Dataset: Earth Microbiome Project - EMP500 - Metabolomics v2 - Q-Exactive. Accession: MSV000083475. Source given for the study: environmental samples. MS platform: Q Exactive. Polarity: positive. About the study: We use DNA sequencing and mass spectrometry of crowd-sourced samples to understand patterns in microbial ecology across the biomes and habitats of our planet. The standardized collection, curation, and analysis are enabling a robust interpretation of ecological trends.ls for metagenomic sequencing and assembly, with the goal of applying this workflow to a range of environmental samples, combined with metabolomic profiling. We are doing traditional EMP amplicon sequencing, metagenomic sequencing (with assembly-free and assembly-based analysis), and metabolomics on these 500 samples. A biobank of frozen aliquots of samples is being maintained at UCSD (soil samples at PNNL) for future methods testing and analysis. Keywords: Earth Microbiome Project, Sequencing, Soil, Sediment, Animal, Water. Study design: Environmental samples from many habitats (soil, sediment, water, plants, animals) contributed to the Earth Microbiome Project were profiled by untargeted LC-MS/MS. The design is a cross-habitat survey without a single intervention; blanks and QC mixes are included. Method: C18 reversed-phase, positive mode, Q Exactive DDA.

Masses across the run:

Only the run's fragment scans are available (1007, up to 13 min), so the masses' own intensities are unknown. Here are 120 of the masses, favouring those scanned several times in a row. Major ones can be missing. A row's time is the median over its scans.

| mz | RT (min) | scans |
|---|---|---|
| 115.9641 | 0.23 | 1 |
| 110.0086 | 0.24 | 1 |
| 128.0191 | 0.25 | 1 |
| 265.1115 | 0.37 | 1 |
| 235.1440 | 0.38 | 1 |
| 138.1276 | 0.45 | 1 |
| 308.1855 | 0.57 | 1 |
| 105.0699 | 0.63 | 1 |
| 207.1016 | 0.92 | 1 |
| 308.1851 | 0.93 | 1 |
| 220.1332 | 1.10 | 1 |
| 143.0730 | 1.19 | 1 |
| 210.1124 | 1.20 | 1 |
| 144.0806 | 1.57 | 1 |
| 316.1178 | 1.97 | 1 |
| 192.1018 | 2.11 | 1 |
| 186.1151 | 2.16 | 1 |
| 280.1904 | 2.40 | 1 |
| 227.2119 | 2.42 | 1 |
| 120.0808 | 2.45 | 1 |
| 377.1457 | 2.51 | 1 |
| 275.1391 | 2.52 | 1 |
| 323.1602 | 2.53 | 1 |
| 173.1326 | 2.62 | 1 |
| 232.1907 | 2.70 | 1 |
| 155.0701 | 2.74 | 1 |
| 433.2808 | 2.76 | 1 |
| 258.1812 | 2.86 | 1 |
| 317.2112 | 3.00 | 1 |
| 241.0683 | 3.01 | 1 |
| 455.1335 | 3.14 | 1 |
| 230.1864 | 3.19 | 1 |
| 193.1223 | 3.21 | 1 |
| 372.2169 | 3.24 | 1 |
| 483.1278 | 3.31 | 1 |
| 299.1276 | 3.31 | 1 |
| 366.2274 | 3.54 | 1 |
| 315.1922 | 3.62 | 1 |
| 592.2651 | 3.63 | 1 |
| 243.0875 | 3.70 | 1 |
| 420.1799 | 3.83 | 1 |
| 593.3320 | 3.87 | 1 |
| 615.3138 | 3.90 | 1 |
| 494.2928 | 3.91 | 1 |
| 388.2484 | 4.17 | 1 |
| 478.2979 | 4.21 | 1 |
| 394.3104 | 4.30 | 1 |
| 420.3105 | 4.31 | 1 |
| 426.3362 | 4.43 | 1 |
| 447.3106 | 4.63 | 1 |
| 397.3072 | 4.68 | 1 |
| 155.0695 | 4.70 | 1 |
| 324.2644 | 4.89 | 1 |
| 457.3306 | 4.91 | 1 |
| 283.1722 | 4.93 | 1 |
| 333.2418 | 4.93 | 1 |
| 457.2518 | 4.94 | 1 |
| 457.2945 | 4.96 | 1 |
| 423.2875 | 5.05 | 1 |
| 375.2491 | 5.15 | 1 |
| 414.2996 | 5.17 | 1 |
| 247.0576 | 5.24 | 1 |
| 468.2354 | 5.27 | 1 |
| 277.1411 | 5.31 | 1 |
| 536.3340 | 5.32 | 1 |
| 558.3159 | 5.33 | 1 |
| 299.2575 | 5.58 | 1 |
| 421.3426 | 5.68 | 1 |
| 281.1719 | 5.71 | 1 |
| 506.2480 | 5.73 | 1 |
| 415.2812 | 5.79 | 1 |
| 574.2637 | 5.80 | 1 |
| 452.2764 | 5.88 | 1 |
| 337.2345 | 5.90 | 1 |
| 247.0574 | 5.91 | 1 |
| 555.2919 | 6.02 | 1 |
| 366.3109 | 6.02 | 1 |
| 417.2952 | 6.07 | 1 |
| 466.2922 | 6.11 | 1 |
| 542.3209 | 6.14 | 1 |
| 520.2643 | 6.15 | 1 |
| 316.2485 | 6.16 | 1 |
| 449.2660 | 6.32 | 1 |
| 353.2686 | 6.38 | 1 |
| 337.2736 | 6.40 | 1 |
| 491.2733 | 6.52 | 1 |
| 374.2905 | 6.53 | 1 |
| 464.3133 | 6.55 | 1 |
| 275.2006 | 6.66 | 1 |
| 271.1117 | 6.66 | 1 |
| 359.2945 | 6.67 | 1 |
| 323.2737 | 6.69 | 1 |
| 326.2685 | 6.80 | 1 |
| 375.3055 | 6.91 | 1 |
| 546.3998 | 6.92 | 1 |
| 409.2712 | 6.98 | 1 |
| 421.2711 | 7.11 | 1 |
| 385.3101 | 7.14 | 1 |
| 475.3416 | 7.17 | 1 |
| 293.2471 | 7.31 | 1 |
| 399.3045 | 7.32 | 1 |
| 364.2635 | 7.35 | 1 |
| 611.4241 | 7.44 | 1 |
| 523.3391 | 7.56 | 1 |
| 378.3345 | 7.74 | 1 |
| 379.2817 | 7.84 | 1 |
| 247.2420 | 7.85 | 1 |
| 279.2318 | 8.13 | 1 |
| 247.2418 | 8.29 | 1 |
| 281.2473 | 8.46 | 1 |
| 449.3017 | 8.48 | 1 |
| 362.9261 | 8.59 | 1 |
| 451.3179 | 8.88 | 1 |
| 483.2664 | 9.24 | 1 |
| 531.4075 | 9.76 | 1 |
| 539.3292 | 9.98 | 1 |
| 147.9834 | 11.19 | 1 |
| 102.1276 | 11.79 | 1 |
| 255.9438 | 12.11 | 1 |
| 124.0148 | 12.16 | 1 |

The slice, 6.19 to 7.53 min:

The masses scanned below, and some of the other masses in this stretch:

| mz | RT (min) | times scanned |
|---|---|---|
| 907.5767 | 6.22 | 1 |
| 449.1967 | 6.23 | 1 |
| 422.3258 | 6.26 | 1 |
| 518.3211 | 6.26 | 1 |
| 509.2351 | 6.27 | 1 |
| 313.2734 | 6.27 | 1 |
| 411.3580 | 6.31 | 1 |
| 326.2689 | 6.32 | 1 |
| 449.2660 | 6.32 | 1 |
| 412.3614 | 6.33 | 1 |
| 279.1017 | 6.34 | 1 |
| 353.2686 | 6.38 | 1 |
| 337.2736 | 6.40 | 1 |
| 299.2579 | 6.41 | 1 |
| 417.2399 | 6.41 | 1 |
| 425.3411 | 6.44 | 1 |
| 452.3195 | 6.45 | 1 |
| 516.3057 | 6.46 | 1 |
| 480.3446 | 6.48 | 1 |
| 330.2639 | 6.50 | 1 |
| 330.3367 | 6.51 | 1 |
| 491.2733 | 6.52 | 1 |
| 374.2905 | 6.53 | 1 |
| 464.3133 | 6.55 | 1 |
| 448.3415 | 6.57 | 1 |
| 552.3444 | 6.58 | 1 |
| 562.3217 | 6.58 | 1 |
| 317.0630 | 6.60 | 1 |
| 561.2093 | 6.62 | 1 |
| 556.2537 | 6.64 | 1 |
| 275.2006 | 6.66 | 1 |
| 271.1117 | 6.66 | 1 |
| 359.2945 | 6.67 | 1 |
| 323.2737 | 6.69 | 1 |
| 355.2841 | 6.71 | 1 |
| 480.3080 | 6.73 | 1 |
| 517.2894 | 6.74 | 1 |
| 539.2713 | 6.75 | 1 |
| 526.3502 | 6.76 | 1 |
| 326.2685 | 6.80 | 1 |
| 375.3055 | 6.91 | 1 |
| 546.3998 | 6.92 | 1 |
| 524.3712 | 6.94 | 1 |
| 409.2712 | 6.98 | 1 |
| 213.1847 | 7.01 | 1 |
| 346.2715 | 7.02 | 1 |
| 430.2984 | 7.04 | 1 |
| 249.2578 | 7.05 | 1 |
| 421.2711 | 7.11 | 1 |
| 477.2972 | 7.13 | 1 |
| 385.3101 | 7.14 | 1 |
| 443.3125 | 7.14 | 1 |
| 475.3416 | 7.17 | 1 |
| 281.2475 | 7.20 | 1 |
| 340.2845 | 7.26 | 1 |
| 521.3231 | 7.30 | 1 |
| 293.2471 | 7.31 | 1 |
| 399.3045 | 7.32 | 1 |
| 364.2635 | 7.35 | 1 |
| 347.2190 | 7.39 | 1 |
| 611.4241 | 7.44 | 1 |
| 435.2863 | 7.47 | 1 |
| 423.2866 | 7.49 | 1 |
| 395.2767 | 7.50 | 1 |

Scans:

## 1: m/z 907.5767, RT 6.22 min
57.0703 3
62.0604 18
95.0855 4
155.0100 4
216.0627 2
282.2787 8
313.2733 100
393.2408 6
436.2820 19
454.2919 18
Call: Composition C42H89N2O14P2+; not identified further. Estimated probability 0.99.
Peaks: 454.2919 C21H45NO7P+ | 436.2820 C21H43NO6P+ | 313.2733 C19H37O3+ | 282.2787 C18H36NO+ | 155.0100 C3H8O5P+ | 62.0604 C2H8NO+

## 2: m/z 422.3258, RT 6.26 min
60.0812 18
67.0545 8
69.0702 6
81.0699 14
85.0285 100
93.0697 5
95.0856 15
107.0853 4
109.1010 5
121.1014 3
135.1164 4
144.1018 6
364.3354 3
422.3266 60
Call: Composition C25H44NO4+; not identified further. Estimated probability 1.00. Class: Fatty Acyls.
Peaks: 422.3266 precursor | 144.1018 C7H14NO2+ | 109.1010 C8H13+ | 95.0856 C7H11+ | 93.0697 C7H9+ | 85.0285 C4H5O2+ | 81.0699 C6H9+ | 69.0702 C5H9+ | 67.0545 C5H7+ | 60.0812 C3H10N+

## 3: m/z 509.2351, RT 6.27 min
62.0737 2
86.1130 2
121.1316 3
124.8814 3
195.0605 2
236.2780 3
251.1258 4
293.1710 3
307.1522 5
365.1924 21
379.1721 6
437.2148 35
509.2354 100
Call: Ion formula probably C24H38NaO10+. Estimated probability 0.75.
Peaks: 509.2354 precursor | 437.2148 C21H34NaO8+ | 379.1721 C18H28NaO7+ | 365.1924 C18H30NaO6+ | 307.1522 C15H24NaO5+ | 251.1258 C12H20NaO4+

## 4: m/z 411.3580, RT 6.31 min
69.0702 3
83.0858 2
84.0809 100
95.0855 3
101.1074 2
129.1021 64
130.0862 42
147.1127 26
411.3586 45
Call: Ion C24H47N2O3+, likely [M+H]+ of C24H46N2O3; structure open. Estimated probability 1.00.
Peaks: 411.3586 precursor | 147.1127 C6H15N2O2+ | 130.0862 C6H12NO2+ | 129.1021 C6H13N2O+ | 84.0809 C5H10N+

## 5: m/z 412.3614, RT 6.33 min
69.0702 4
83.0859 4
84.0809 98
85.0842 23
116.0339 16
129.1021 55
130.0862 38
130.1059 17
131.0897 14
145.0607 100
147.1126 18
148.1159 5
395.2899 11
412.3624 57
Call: Ion C24H47N2O3+, likely [M+H]+ of C24H46N2O3; structure open. The selected precursor is its M+1 isotope peak. Estimated probability 0.92.

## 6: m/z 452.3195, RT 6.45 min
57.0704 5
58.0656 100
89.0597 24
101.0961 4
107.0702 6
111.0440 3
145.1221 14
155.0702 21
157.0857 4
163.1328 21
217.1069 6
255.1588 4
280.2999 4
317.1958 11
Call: Composition C22H46NO8+; not identified further. Estimated probability 0.94.
Peaks: 217.1069 C10H17O5+ | 163.1328 C8H19O3+ | 157.0857 C8H13O3+ | 155.0702 C8H11O3+ | 145.1221 C8H17O2+ | 107.0702 C4H11O3+ | 101.0961 C6H13O+ | 89.0597 C4H9O2+ | 57.0704 C4H9+

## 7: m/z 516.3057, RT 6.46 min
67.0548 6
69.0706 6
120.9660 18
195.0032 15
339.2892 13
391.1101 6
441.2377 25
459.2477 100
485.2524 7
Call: [M+Na]+ of LPE 19:1, C24H48NO7P. Estimated probability 0.91.
Peaks: 459.2477 C21H41NaO7P+ | 441.2377 C21H39NaO6P+ | 339.2892 C21H39O3+ | 195.0032 C3H9NaO6P+ | 69.0706 C5H9+ | 67.0548 C5H7+

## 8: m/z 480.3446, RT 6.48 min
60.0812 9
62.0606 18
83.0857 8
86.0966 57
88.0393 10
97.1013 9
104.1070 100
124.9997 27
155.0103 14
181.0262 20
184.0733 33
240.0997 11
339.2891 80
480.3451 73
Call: Ion C24H51NO6P+, likely [M+H]+ of C24H50NO6P; structure open. Estimated probability 0.97. Class: Glycerophospholipids.
Peaks: 480.3451 precursor | 339.2891 C21H39O3+ | 240.0997 C8H19NO5P+ | 184.0733 C5H15NO4P+ | 181.0262 C5H10O5P+ | 155.0103 C3H8O5P+ | 124.9997 C2H6O4P+ | 104.1070 C5H14NO+ | 97.1013 C7H13+ | 88.0393 C3H6NO2+ | 86.0966 C5H12N+ | 83.0857 C6H11+ | 62.0606 C2H8NO+ | 60.0812 C3H10N+

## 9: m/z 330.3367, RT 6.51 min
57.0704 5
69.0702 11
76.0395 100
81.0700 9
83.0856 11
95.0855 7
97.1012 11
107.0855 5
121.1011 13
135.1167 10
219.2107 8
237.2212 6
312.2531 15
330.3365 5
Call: Composition C20H44NO2+; not identified further. Estimated probability 0.92.
Peaks: 330.3365 precursor | 135.1167 C10H15+ | 121.1011 C9H13+ | 107.0855 C8H11+ | 97.1012 C7H13+ | 95.0855 C7H11+ | 83.0856 C6H11+ | 81.0700 C6H9+ | 69.0702 C5H9+ | 57.0704 C4H9+

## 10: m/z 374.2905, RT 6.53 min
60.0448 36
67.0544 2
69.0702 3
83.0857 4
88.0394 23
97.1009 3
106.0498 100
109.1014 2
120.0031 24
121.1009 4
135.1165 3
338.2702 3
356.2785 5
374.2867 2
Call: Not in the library, but it fragments like 3-hydroxyhexadecanoyl serine (CCCCCCCCCCCCCC(O)CC(=O)NC(CO)C(=O)O) offset by +14.0157 = +CH2. (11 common, 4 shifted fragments) Likely C20H39NO5, observed as [M+H]+. Most simply one more CH2 (methylated form or homolog), position undetermined. The scaffold is a hypothesis.
Peaks: 374.2867 precursor | 356.2785 C20H38NO4+ | 135.1165 C10H15+ | 121.1009 C9H13+ | 109.1014 C8H13+ | 106.0498 C3H8NO3+ | 97.1009 C7H13+ | 88.0394 C3H6NO2+ | 83.0857 C6H11+ | 69.0702 C5H9+ | 67.0544 C5H7+ | 60.0448 C2H6NO+

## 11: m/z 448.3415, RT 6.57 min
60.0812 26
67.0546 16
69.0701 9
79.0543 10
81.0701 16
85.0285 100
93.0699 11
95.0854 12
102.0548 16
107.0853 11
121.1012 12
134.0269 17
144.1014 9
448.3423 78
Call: [M+H]+ of CAR 20:4, C27H45NO4; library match, given at the level the spectrum supports.
Peaks: 448.3423 precursor | 144.1014 C7H14NO2+ | 121.1012 C9H13+ | 107.0853 C8H11+ | 95.0854 C7H11+ | 93.0699 C7H9+ | 85.0285 C4H5O2+ | 81.0701 C6H9+ | 79.0543 C6H7+ | 69.0701 C5H9+ | 67.0546 C5H7+ | 60.0812 C3H10N+

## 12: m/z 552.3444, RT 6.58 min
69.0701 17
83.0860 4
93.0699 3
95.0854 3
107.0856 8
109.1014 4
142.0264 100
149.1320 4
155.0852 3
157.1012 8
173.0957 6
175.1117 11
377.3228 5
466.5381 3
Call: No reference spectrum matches. No confident formula. Small ions: 157.1012 C12H13+, 107.0856 C8H11+, 69.0701 C5H9+.

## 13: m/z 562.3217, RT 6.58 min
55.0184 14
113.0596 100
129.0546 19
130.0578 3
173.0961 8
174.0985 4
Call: Ion formula probably C27H48NO11+. Estimated probability 0.55.
Peaks: 173.0961 C12H13O+ | 129.0546 C6H9O3+ | 113.0596 C6H9O2+ | 55.0184 C3H3O+

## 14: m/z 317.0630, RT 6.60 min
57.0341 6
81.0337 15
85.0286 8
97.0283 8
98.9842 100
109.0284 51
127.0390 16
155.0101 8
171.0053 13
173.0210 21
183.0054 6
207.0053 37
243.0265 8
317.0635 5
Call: Composition C9H18O10P+; not identified further. Estimated probability 1.00.
Peaks: 317.0635 precursor | 243.0265 C6H12O8P+ | 207.0053 C6H8O6P+ | 183.0054 C4H8O6P+ | 173.0210 C3H10O6P+ | 171.0053 C3H8O6P+ | 155.0101 C3H8O5P+ | 127.0390 C6H7O3+ | 109.0284 C6H5O2+ | 98.9842 H4O4P+ | 97.0283 C5H5O2+ | 85.0286 C4H5O2+ | 81.0337 C5H5O+ | 57.0341 C3H5O+

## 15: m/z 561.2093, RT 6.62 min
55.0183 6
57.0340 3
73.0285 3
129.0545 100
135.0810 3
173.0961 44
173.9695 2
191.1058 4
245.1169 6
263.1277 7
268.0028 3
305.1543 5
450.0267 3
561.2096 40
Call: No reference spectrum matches. No confident formula. Small ions: 129.0545 C6H9O3+, 55.0183 C3H3O+.

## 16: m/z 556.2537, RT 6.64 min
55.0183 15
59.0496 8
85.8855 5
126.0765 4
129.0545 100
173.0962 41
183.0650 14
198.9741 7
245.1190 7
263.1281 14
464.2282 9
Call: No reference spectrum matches. Candidate ion formulas, none certain: C30H38NO9+, score 0.86. If C30H38NO9+: fragment formulas: 464.2282 C24H34NO8+, 263.1281 C15H19O4+, 183.0650 C9H11O4+, 173.0962 C12H13O+, 129.0545 C6H9O3+, 59.0496 C3H7O+, 55.0183 C3H3O+.

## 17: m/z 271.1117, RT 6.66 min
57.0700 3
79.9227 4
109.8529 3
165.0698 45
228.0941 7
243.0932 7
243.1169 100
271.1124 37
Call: Ion formula probably C20H15O+. Estimated probability 0.84.
Peaks: 271.1124 precursor | 243.1169 C19H15+ | 165.0698 C13H9+

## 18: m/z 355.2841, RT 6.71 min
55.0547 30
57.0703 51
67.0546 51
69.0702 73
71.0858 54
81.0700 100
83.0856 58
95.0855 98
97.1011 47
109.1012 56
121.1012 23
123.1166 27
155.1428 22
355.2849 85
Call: Ion C21H39O4+, likely [M+H]+ of C21H38O4; structure open. Estimated probability 0.94.
Peaks: 355.2849 precursor | 155.1428 C10H19O+ | 123.1166 C9H15+ | 121.1012 C9H13+ | 109.1012 C8H13+ | 97.1011 C7H13+ | 95.0855 C7H11+ | 83.0856 C6H11+ | 81.0700 C6H9+ | 71.0858 C5H11+ | 69.0702 C5H9+ | 67.0546 C5H7+ | 57.0703 C4H9+ | 55.0547 C4H7+

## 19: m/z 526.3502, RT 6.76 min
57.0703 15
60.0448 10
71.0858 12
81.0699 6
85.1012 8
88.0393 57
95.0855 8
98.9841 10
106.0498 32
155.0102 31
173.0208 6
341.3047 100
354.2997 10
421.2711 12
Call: Ion formula probably C25H53NO8P+. Another ion of the same compound would help confirm this. Estimated probability 0.76.
Peaks: 421.2711 C21H42O6P+ | 354.2997 C21H40NO3+ | 341.3047 C21H41O3+ | 173.0208 C3H10O6P+ | 155.0102 C3H8O5P+ | 106.0498 C3H8NO3+ | 98.9841 H4O4P+ | 95.0855 C7H11+ | 88.0393 C3H6NO2+ | 85.1012 C6H13+ | 81.0699 C6H9+ | 71.0858 C5H11+ | 60.0448 C2H6NO+ | 57.0703 C4H9+

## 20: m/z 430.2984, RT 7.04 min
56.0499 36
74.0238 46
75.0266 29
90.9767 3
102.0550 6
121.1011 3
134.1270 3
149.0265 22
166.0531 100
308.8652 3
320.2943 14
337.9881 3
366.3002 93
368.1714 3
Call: Ion C23H44NO4S+, likely [M+H]+ of C23H43NO4S; structure open. Estimated probability 0.99. Class: Carboxylic acids and derivatives.
Peaks: 366.3002 C22H40NO3+ | 320.2943 C21H38NO+ | 166.0531 C5H12NO3S+ | 149.0265 C5H9O3S+ | 102.0550 C4H8NO2+ | 75.0266 C3H7S+ | 74.0238 C2H4NO2+ | 56.0499 C3H6N+

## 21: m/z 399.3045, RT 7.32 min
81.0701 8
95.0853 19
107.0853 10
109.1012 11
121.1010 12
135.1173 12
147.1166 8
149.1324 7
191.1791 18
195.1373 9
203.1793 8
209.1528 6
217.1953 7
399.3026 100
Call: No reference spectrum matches. Candidate ion formulas, none certain: C30H39+, score 0.68. If C30H39+: fragment formulas: 217.1953 C16H25+, 203.1793 C15H23+, 191.1791 C14H23+, 149.1324 C11H17+, 147.1166 C11H15+, 135.1173 C10H15+, 121.1010 C9H13+, 109.1012 C8H13+, 107.0853 C8H11+, 95.0853 C7H11+, 81.0701 C6H9+.

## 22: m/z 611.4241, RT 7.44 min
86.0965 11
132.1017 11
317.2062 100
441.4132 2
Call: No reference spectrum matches. No confident formula. Small ions: 132.1017 C6H14NO2+, 86.0965 C5H12N+.

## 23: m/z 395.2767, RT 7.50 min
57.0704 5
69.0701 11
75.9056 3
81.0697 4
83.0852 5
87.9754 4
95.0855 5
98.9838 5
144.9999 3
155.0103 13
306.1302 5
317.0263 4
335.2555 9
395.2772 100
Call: Ion formula probably C21H40NaO5+. Estimated probability 0.65.
Peaks: 395.2772 precursor | 335.2555 C19H36NaO3+ | 95.0855 C7H11+ | 83.0852 C6H11+ | 81.0697 C6H9+ | 69.0701 C5H9+ | 57.0704 C4H9+

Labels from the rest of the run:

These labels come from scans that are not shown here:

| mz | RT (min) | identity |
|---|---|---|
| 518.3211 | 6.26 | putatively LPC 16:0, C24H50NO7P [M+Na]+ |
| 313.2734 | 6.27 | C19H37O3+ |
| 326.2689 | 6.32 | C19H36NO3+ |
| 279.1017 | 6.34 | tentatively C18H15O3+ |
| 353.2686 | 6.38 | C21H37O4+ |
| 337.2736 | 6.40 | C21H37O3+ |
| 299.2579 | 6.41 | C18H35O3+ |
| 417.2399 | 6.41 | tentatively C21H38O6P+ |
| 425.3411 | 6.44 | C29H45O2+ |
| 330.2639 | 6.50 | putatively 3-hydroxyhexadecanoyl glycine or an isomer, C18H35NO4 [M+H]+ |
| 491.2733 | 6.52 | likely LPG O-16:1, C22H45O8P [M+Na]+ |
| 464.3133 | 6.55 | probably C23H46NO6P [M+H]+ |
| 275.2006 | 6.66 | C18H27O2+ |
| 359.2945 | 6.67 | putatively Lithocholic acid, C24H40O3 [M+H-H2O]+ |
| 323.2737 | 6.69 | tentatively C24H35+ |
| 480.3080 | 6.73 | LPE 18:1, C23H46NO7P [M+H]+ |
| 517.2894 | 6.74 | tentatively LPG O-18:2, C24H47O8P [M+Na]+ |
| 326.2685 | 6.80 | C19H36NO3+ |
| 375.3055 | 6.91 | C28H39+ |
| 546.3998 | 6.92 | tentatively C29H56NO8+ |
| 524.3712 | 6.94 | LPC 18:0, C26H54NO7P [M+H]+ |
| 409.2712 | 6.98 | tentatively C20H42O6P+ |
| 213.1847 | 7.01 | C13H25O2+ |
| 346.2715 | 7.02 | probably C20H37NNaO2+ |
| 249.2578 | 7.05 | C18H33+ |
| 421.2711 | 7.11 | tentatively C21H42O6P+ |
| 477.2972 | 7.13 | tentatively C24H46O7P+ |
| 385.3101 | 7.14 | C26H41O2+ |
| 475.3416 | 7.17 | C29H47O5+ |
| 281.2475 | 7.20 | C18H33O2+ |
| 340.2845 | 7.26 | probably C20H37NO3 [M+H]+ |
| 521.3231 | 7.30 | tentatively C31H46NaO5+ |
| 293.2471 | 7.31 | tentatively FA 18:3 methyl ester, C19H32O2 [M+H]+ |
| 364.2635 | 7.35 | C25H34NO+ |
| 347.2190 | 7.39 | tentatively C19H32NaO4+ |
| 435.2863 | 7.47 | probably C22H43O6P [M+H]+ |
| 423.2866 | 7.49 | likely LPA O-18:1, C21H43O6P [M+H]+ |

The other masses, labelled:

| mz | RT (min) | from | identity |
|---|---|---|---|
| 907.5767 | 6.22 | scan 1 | C42H89N2O14P2+ |
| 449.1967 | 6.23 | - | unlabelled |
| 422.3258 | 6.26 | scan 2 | C25H44NO4+ |
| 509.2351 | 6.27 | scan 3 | tentatively C24H38NaO10+ |
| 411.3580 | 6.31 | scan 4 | probably C24H46N2O3 [M+H]+ |
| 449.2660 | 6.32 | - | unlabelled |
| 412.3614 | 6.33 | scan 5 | perhaps an isotope peak of C24H47N2O3+ |
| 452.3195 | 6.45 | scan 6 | C22H46NO8+ |
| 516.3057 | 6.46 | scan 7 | LPE 19:1, C24H48NO7P [M+Na]+ |
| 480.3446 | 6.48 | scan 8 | probably C24H50NO6P [M+H]+ |
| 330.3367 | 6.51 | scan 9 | C20H44NO2+ |
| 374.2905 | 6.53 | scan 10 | probably C20H39NO5 [M+H]+ |
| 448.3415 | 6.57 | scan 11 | putatively CAR 20:4, C27H45NO4 [M+H]+ |
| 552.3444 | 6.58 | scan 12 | unlabelled |
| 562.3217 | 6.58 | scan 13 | tentatively C27H48NO11+ |
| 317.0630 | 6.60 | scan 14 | C9H18O10P+ |
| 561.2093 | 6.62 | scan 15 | unlabelled |
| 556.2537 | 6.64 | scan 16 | unlabelled |
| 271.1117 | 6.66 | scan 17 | tentatively C20H15O+ |
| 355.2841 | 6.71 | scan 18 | probably C21H38O4 [M+H]+ |
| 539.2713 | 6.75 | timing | probably [M+2Na-H]+ of the molecule that gives 517.2894 (tentatively LPG O-18:2) |
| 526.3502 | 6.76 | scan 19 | tentatively C25H53NO8P+ |
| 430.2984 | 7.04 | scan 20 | probably C23H43NO4S [M+H]+ |
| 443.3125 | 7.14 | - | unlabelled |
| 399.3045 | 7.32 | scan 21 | unlabelled |
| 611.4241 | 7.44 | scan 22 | unlabelled |
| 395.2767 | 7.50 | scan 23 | tentatively C21H40NaO5+ |

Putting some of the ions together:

- At 6.74 min, 2 masses probably come from one molecule, tentatively LPG O-18:2 (C24H47O8P): 517.2894 [M+Na]+ and 539.2713 [M+2Na-H]+.